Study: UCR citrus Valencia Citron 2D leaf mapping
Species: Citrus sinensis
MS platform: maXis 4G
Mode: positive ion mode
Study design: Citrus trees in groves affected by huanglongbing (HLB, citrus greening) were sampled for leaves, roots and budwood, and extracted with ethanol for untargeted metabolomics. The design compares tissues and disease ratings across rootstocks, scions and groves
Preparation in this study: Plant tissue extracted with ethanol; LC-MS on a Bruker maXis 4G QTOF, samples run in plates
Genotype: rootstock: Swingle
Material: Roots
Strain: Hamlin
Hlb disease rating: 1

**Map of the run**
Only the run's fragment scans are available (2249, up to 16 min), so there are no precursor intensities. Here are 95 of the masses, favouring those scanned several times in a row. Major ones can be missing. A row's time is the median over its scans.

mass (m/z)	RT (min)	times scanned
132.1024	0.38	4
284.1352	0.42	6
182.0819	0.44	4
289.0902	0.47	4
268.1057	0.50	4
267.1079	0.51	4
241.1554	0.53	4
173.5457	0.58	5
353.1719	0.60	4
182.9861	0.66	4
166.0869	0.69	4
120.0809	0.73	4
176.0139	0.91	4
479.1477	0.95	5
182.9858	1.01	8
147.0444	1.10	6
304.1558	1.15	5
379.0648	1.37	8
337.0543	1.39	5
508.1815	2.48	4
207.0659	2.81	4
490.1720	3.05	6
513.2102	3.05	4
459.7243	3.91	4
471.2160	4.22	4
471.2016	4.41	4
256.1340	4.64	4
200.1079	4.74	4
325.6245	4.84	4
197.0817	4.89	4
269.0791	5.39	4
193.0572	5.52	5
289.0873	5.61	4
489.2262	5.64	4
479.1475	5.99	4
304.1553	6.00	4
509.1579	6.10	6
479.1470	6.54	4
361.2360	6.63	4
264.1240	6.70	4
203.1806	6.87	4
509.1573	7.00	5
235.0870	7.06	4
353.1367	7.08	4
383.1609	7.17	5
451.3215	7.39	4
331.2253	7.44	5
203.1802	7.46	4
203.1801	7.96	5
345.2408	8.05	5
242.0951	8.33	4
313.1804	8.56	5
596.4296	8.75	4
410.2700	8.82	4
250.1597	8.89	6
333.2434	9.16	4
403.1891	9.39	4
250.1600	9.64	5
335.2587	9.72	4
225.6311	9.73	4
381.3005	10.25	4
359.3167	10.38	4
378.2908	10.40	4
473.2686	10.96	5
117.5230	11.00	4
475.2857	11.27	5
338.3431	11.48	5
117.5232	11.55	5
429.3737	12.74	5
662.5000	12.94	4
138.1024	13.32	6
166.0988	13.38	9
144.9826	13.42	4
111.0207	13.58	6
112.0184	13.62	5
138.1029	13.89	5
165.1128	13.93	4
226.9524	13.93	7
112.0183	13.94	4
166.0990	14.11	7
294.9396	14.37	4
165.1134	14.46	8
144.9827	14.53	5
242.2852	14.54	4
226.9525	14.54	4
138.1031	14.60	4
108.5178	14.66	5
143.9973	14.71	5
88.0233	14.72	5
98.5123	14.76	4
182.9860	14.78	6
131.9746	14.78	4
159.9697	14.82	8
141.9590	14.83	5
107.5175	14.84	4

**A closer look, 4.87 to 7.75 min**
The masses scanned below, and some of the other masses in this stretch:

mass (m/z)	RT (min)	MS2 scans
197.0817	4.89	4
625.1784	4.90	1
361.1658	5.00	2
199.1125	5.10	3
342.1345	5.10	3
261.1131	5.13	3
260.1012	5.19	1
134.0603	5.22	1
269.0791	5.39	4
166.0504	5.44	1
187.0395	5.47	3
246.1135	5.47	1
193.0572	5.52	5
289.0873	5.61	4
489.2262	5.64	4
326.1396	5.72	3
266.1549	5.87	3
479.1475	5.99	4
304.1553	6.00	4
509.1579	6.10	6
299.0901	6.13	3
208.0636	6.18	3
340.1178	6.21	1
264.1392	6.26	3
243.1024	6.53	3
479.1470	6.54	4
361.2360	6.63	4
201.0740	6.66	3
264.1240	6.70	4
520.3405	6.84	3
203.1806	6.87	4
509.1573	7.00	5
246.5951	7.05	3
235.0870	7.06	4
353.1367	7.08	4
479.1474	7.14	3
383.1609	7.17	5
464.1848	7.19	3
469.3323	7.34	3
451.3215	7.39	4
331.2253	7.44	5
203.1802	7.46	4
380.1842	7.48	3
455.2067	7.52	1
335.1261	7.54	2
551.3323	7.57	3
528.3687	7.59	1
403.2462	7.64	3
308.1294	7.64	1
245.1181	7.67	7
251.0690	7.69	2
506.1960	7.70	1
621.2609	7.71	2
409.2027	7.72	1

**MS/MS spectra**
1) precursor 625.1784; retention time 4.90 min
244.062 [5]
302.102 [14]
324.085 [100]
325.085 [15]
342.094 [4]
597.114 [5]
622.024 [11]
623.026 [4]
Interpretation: Composition C32H30N2NaO10+; not identified further.
Peak formulas, by exact mass:
- 244.062 C13H10NO4+

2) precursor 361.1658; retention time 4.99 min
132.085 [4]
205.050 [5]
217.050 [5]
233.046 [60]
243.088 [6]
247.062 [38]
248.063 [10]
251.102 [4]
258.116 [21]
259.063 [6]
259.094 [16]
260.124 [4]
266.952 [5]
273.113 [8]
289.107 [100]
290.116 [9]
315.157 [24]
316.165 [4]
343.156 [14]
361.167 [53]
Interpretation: Ion C20H25O6+, likely [M+H]+ of C20H24O6; structure open.
Peak formulas, by exact mass:
- 205.050 C11H9O4+
- 217.050 C12H9O4+
- 233.046 C12H9O5+
- 243.088 C11H15O6+
- 247.062 C13H11O5+
- 259.063 C14H11O5+
- 273.113 C16H17O4+ (loss of C4H8O2)
- 289.107 C16H17O5+ (loss of C4H8O)
- 343.156 C20H23O5+ (loss of H2O)
- 361.167 C20H25O6+ precursor

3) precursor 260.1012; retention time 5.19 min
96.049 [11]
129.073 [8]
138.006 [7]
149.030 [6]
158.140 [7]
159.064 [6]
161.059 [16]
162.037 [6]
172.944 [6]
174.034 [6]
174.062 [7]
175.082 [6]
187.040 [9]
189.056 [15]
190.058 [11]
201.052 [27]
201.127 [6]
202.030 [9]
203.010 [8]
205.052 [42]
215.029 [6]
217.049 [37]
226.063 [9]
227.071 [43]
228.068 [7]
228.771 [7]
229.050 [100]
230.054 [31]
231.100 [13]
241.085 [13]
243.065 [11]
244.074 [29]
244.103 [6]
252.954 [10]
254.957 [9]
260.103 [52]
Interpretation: Best ion formula, uncertain: C15H15O4+. What was isolated is the M+1 isotope of that ion.

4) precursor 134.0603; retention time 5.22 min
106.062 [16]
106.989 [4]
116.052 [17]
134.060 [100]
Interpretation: Best ion formula, uncertain: C8H8NO+. May be an in-source fragment.

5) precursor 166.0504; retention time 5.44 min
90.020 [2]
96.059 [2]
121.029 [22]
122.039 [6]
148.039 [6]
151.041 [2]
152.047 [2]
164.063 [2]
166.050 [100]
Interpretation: Ion C8H8NO3+, likely [M+H]+ of C8H7NO3; structure open.
Peak formulas, by exact mass:
- 90.020 C2H4NO3+ (loss of C6H4)
- 121.029 C7H5O2+ (loss of CH3NO)
- 148.039 C8H6NO2+ (loss of H2O)
- 166.050 C8H8NO3+ precursor

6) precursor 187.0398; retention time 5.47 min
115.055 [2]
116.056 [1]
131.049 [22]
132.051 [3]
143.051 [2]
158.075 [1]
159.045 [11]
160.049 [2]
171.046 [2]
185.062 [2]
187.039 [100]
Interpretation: Ion C11H7O3+, likely [M+H]+ of C11H6O3; structure open. Likely class: Coumarins and derivatives.
Peak formulas, by exact mass:
- 115.055 C9H7+ (loss of C2O3)
- 131.049 C9H7O+ (loss of C2O2)
- 143.051 C10H7O+ (loss of CO2)
- 159.045 C10H7O2+ (loss of CO)
- 187.039 C11H7O3+ precursor

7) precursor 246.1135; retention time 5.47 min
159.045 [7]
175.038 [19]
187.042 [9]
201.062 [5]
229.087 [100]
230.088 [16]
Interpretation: Best ion formula, uncertain: C14H16NO3+. This ion alone may not settle the call.
Peak formulas, by exact mass:
- 159.045 C10H7O2+ (loss of C4H9NO)
- 175.038 C10H7O3+ (loss of C4H9N)
- 229.087 C14H13O3+ (loss of NH3)

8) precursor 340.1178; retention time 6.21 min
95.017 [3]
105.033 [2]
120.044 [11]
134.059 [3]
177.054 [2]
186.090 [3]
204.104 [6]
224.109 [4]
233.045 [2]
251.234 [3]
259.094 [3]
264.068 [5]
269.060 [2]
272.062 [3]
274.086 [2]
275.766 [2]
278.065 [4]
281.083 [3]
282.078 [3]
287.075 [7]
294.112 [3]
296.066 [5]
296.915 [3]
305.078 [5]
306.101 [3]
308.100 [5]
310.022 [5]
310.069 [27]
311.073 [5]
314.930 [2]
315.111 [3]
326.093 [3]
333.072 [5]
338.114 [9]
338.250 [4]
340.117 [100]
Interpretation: Best ion formula, uncertain: C19H18NO5+.

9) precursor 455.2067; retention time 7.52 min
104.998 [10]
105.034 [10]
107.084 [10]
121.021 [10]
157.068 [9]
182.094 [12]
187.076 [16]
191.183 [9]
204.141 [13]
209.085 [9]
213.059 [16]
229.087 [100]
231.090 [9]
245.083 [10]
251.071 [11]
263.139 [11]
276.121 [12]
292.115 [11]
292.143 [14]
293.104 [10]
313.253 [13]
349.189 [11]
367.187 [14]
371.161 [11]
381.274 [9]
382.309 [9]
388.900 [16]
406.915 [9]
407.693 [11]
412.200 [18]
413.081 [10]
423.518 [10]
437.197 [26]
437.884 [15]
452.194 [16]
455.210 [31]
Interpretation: Best ion formula, uncertain: C26H31O7+. This scan alone may not settle the call.

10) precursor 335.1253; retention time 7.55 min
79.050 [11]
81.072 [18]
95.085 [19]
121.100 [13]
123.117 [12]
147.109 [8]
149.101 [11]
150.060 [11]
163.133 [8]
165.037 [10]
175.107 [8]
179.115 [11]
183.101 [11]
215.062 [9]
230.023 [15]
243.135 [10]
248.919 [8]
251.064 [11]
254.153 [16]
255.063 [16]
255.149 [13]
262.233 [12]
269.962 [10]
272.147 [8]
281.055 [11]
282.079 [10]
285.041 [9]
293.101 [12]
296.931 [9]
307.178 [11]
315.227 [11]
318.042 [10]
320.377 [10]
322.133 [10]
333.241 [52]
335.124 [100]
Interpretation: Best ion formula, uncertain: C19H20NaO4+. This ion alone may not settle the call. Much of the strong signal is not assigned to this ion.

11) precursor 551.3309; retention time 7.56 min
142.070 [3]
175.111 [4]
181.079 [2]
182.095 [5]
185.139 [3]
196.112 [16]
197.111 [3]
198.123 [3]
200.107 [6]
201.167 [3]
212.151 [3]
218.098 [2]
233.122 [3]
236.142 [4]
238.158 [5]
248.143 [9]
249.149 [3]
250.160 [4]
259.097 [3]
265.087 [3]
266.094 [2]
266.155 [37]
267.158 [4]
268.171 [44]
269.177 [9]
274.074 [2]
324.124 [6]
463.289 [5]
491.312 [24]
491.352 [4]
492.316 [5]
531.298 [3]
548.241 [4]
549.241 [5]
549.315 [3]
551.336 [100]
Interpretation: Ion C32H48NaO6+, likely [M+Na]+ of C32H48O6; structure open. This scan alone may not settle the call.
Peak formulas, by exact mass:
- 265.087 C17H13O3+
- 269.177 C15H25O4+
- 463.289 C30H39O4+
- 491.312 C30H44NaO4+ (loss of C2H4O2)
- 551.336 C32H48NaO6+ precursor

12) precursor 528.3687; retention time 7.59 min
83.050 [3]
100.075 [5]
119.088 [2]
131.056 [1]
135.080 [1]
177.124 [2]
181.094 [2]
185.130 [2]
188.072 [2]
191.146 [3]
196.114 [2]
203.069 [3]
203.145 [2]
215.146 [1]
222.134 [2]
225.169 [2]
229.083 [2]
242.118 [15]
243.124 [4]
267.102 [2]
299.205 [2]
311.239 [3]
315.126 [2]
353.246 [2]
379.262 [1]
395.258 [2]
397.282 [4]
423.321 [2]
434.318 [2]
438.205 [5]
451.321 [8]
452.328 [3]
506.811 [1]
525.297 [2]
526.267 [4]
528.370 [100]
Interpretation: Best ion formula, uncertain: C32H50NO5+. This ion alone may not settle the call.
Peak formulas, by exact mass:
- 83.050 C5H7O+
- 100.075 C5H10NO+
- 135.080 C9H11O+
- 188.072 C11H10NO2+
- 196.114 C14H14N+
- 203.145 C14H19O+
- 215.146 C15H19O+
- 222.134 C9H20NO5+
- 242.118 C15H16NO2+
- 267.102 C17H15O3+
- 311.239 C22H31O+
- 315.126 C18H19O5+
- 353.246 C24H33O2+
- 379.262 C26H35O2+
- 395.258 C26H35O3+
- 451.321 C30H43O3+ (loss of C2H7NO2)
- 528.370 C32H50NO5+ precursor

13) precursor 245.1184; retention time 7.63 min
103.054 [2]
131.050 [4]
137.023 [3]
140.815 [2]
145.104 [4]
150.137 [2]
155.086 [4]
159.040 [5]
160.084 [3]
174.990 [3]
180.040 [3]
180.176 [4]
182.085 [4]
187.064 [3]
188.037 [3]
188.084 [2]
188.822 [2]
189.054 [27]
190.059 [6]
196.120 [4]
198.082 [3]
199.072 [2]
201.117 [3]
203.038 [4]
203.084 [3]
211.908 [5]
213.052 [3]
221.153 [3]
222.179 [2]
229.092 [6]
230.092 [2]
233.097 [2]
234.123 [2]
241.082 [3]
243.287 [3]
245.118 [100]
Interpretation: Tentatively Osthole, COc1ccc2ccc(=O)oc2c1CC=C(C)C or a related isomer (C15H16O3, [M+H]+).

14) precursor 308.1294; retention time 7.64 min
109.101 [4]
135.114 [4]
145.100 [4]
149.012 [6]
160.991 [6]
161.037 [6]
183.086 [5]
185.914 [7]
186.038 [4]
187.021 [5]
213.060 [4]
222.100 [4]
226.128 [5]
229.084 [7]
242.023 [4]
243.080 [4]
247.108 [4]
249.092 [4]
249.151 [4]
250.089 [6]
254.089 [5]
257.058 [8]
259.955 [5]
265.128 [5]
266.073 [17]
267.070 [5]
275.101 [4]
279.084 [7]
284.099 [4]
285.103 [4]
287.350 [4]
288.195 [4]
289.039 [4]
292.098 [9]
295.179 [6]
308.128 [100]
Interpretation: Best ion formula, uncertain: C19H18NO3+. This scan alone may not settle the call.

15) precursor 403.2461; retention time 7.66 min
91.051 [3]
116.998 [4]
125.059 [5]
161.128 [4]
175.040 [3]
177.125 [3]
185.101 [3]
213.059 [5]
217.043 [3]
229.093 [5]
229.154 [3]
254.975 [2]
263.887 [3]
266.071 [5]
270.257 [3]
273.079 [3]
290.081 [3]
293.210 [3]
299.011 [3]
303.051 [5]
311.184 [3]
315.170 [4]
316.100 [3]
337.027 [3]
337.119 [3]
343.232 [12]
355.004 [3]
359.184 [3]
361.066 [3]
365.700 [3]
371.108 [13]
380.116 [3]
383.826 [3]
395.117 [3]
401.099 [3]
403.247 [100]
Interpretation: Best ion formula, uncertain: C22H36NaO5+. This scan alone may not settle the call.

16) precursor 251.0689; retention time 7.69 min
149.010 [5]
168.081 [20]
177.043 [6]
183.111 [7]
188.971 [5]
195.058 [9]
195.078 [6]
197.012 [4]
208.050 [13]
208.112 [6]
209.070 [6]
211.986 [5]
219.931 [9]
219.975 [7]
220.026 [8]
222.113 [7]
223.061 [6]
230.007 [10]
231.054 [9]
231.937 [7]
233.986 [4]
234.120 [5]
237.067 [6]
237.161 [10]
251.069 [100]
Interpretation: Composition C14H12NaO3+; not identified further. This ion alone may not settle the call.

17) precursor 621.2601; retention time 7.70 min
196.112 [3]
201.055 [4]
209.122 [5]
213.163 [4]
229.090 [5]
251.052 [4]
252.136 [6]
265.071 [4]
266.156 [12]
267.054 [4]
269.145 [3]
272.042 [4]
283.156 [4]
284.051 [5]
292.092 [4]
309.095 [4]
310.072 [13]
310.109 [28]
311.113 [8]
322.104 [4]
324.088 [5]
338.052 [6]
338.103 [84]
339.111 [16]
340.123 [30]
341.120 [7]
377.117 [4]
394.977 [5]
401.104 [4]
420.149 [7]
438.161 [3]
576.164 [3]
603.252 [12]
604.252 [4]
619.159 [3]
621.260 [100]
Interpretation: Precursor loses H2O to 603.252. Tentative formulas, best first: C37H37N2O7+, score 0.18; C25H41N4O14+, score 0.08. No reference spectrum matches.

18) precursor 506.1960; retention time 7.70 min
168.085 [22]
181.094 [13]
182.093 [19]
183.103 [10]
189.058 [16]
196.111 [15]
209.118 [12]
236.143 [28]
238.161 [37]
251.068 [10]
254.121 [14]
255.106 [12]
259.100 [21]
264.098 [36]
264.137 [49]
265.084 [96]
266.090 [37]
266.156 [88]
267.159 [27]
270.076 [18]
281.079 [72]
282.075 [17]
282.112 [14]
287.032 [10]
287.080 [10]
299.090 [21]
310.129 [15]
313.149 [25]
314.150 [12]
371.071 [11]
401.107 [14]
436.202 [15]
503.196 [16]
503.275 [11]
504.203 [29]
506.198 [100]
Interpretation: Best ion formula, uncertain: C30H29NNaO5+. This ion alone may not settle the call.
Peak formulas, by exact mass:
- 182.093 C11H13NNa+
- 183.103 C10H15O3+
- 196.111 C12H15NNa+
- 209.118 C12H17O3+
- 238.161 C17H20N+
- 251.068 C14H12NaO3+
- 265.084 C15H14NaO3+
- 266.156 C18H20NO+
- 281.079 C15H14NaO4+
- 506.198 C30H29NNaO5+ precursor

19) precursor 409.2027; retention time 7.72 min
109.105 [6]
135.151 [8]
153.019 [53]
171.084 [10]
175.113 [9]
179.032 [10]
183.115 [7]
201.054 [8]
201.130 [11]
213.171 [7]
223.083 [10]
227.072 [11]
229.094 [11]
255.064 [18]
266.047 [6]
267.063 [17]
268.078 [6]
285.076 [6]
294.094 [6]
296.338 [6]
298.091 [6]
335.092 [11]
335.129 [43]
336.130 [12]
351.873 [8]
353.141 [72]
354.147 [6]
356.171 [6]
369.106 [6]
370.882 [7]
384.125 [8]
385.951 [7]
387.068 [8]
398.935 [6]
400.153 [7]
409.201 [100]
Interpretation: Best ion formula, uncertain: C25H29O5+.
Peak formulas, by exact mass:
- 153.019 C7H5O4+
- 175.113 C12H15O+
- 201.054 C12H9O3+
- 201.130 C14H17O+
- 227.072 C14H11O3+
- 255.064 C15H11O4+
- 285.076 C16H13O5+
- 335.129 C21H19O4+ (loss of C4H10O)
- 353.141 C21H21O5+ (loss of C4H8)
- 409.201 C25H29O5+ precursor
Ranked candidates for C25H28O5 [M+H]+:
- Abyssinone V, CC(C)=CCc1cc(C2CC(=O)c3c(O)cc(O)cc3O2)cc(CC=C(C)C)c1O, p=0.10
- CC(C)=CCCC(C)=CCc1cc(C2CC(=O)c3cc(O)cc(O)c3O2)ccc1O, p=0.09
- none of these, p=0.81

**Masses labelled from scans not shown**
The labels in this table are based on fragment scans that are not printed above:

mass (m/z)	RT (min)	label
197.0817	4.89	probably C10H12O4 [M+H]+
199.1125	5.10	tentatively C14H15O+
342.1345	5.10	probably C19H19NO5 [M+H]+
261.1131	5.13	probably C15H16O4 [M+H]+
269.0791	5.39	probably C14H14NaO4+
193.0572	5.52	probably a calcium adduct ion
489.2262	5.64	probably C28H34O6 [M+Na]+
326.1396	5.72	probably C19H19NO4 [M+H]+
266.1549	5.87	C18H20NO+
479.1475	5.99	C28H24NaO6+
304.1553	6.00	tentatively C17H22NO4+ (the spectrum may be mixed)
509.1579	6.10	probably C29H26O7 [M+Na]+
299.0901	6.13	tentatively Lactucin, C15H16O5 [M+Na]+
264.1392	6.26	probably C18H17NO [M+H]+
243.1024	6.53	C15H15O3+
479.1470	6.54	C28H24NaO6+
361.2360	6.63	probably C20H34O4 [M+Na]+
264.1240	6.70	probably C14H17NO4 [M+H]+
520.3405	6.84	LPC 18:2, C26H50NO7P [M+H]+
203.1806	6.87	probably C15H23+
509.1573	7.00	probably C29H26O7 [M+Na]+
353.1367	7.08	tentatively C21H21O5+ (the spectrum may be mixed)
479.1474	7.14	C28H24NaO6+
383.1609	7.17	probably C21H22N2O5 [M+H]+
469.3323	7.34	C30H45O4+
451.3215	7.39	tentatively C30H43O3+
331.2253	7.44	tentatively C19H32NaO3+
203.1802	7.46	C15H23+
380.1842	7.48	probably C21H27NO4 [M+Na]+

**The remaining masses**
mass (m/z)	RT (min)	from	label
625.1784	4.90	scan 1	C32H30N2NaO10+
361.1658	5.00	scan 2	probably C20H24O6 [M+H]+
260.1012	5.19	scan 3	perhaps an isotope peak of C15H15O4+
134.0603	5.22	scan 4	tentatively C8H8NO+
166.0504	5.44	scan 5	probably C8H7NO3 [M+H]+
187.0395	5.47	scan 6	probably C11H6O3 [M+H]+
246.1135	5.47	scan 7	tentatively C14H16NO3+
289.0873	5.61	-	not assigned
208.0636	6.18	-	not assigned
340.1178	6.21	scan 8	tentatively C19H18NO5+
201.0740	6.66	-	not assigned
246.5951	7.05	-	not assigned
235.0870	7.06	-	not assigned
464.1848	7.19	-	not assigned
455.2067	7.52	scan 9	tentatively C26H31O7+
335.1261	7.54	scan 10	tentatively C19H20NaO4+ (the spectrum may be mixed)
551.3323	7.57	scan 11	probably C32H48O6 [M+Na]+
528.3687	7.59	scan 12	tentatively C32H50NO5+
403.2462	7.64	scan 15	tentatively C22H36NaO5+
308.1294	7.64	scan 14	tentatively C19H18NO3+
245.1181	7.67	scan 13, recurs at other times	tentatively Osthole or an isomer, C15H16O3 [M+H]+ (perhaps background, or a peak's tail)
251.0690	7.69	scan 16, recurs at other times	probably C14H12NaO3+ (perhaps background, or a peak's tail)
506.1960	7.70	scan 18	tentatively C30H29NNaO5+
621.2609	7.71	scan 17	not assigned
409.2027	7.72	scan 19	tentatively C25H29O5+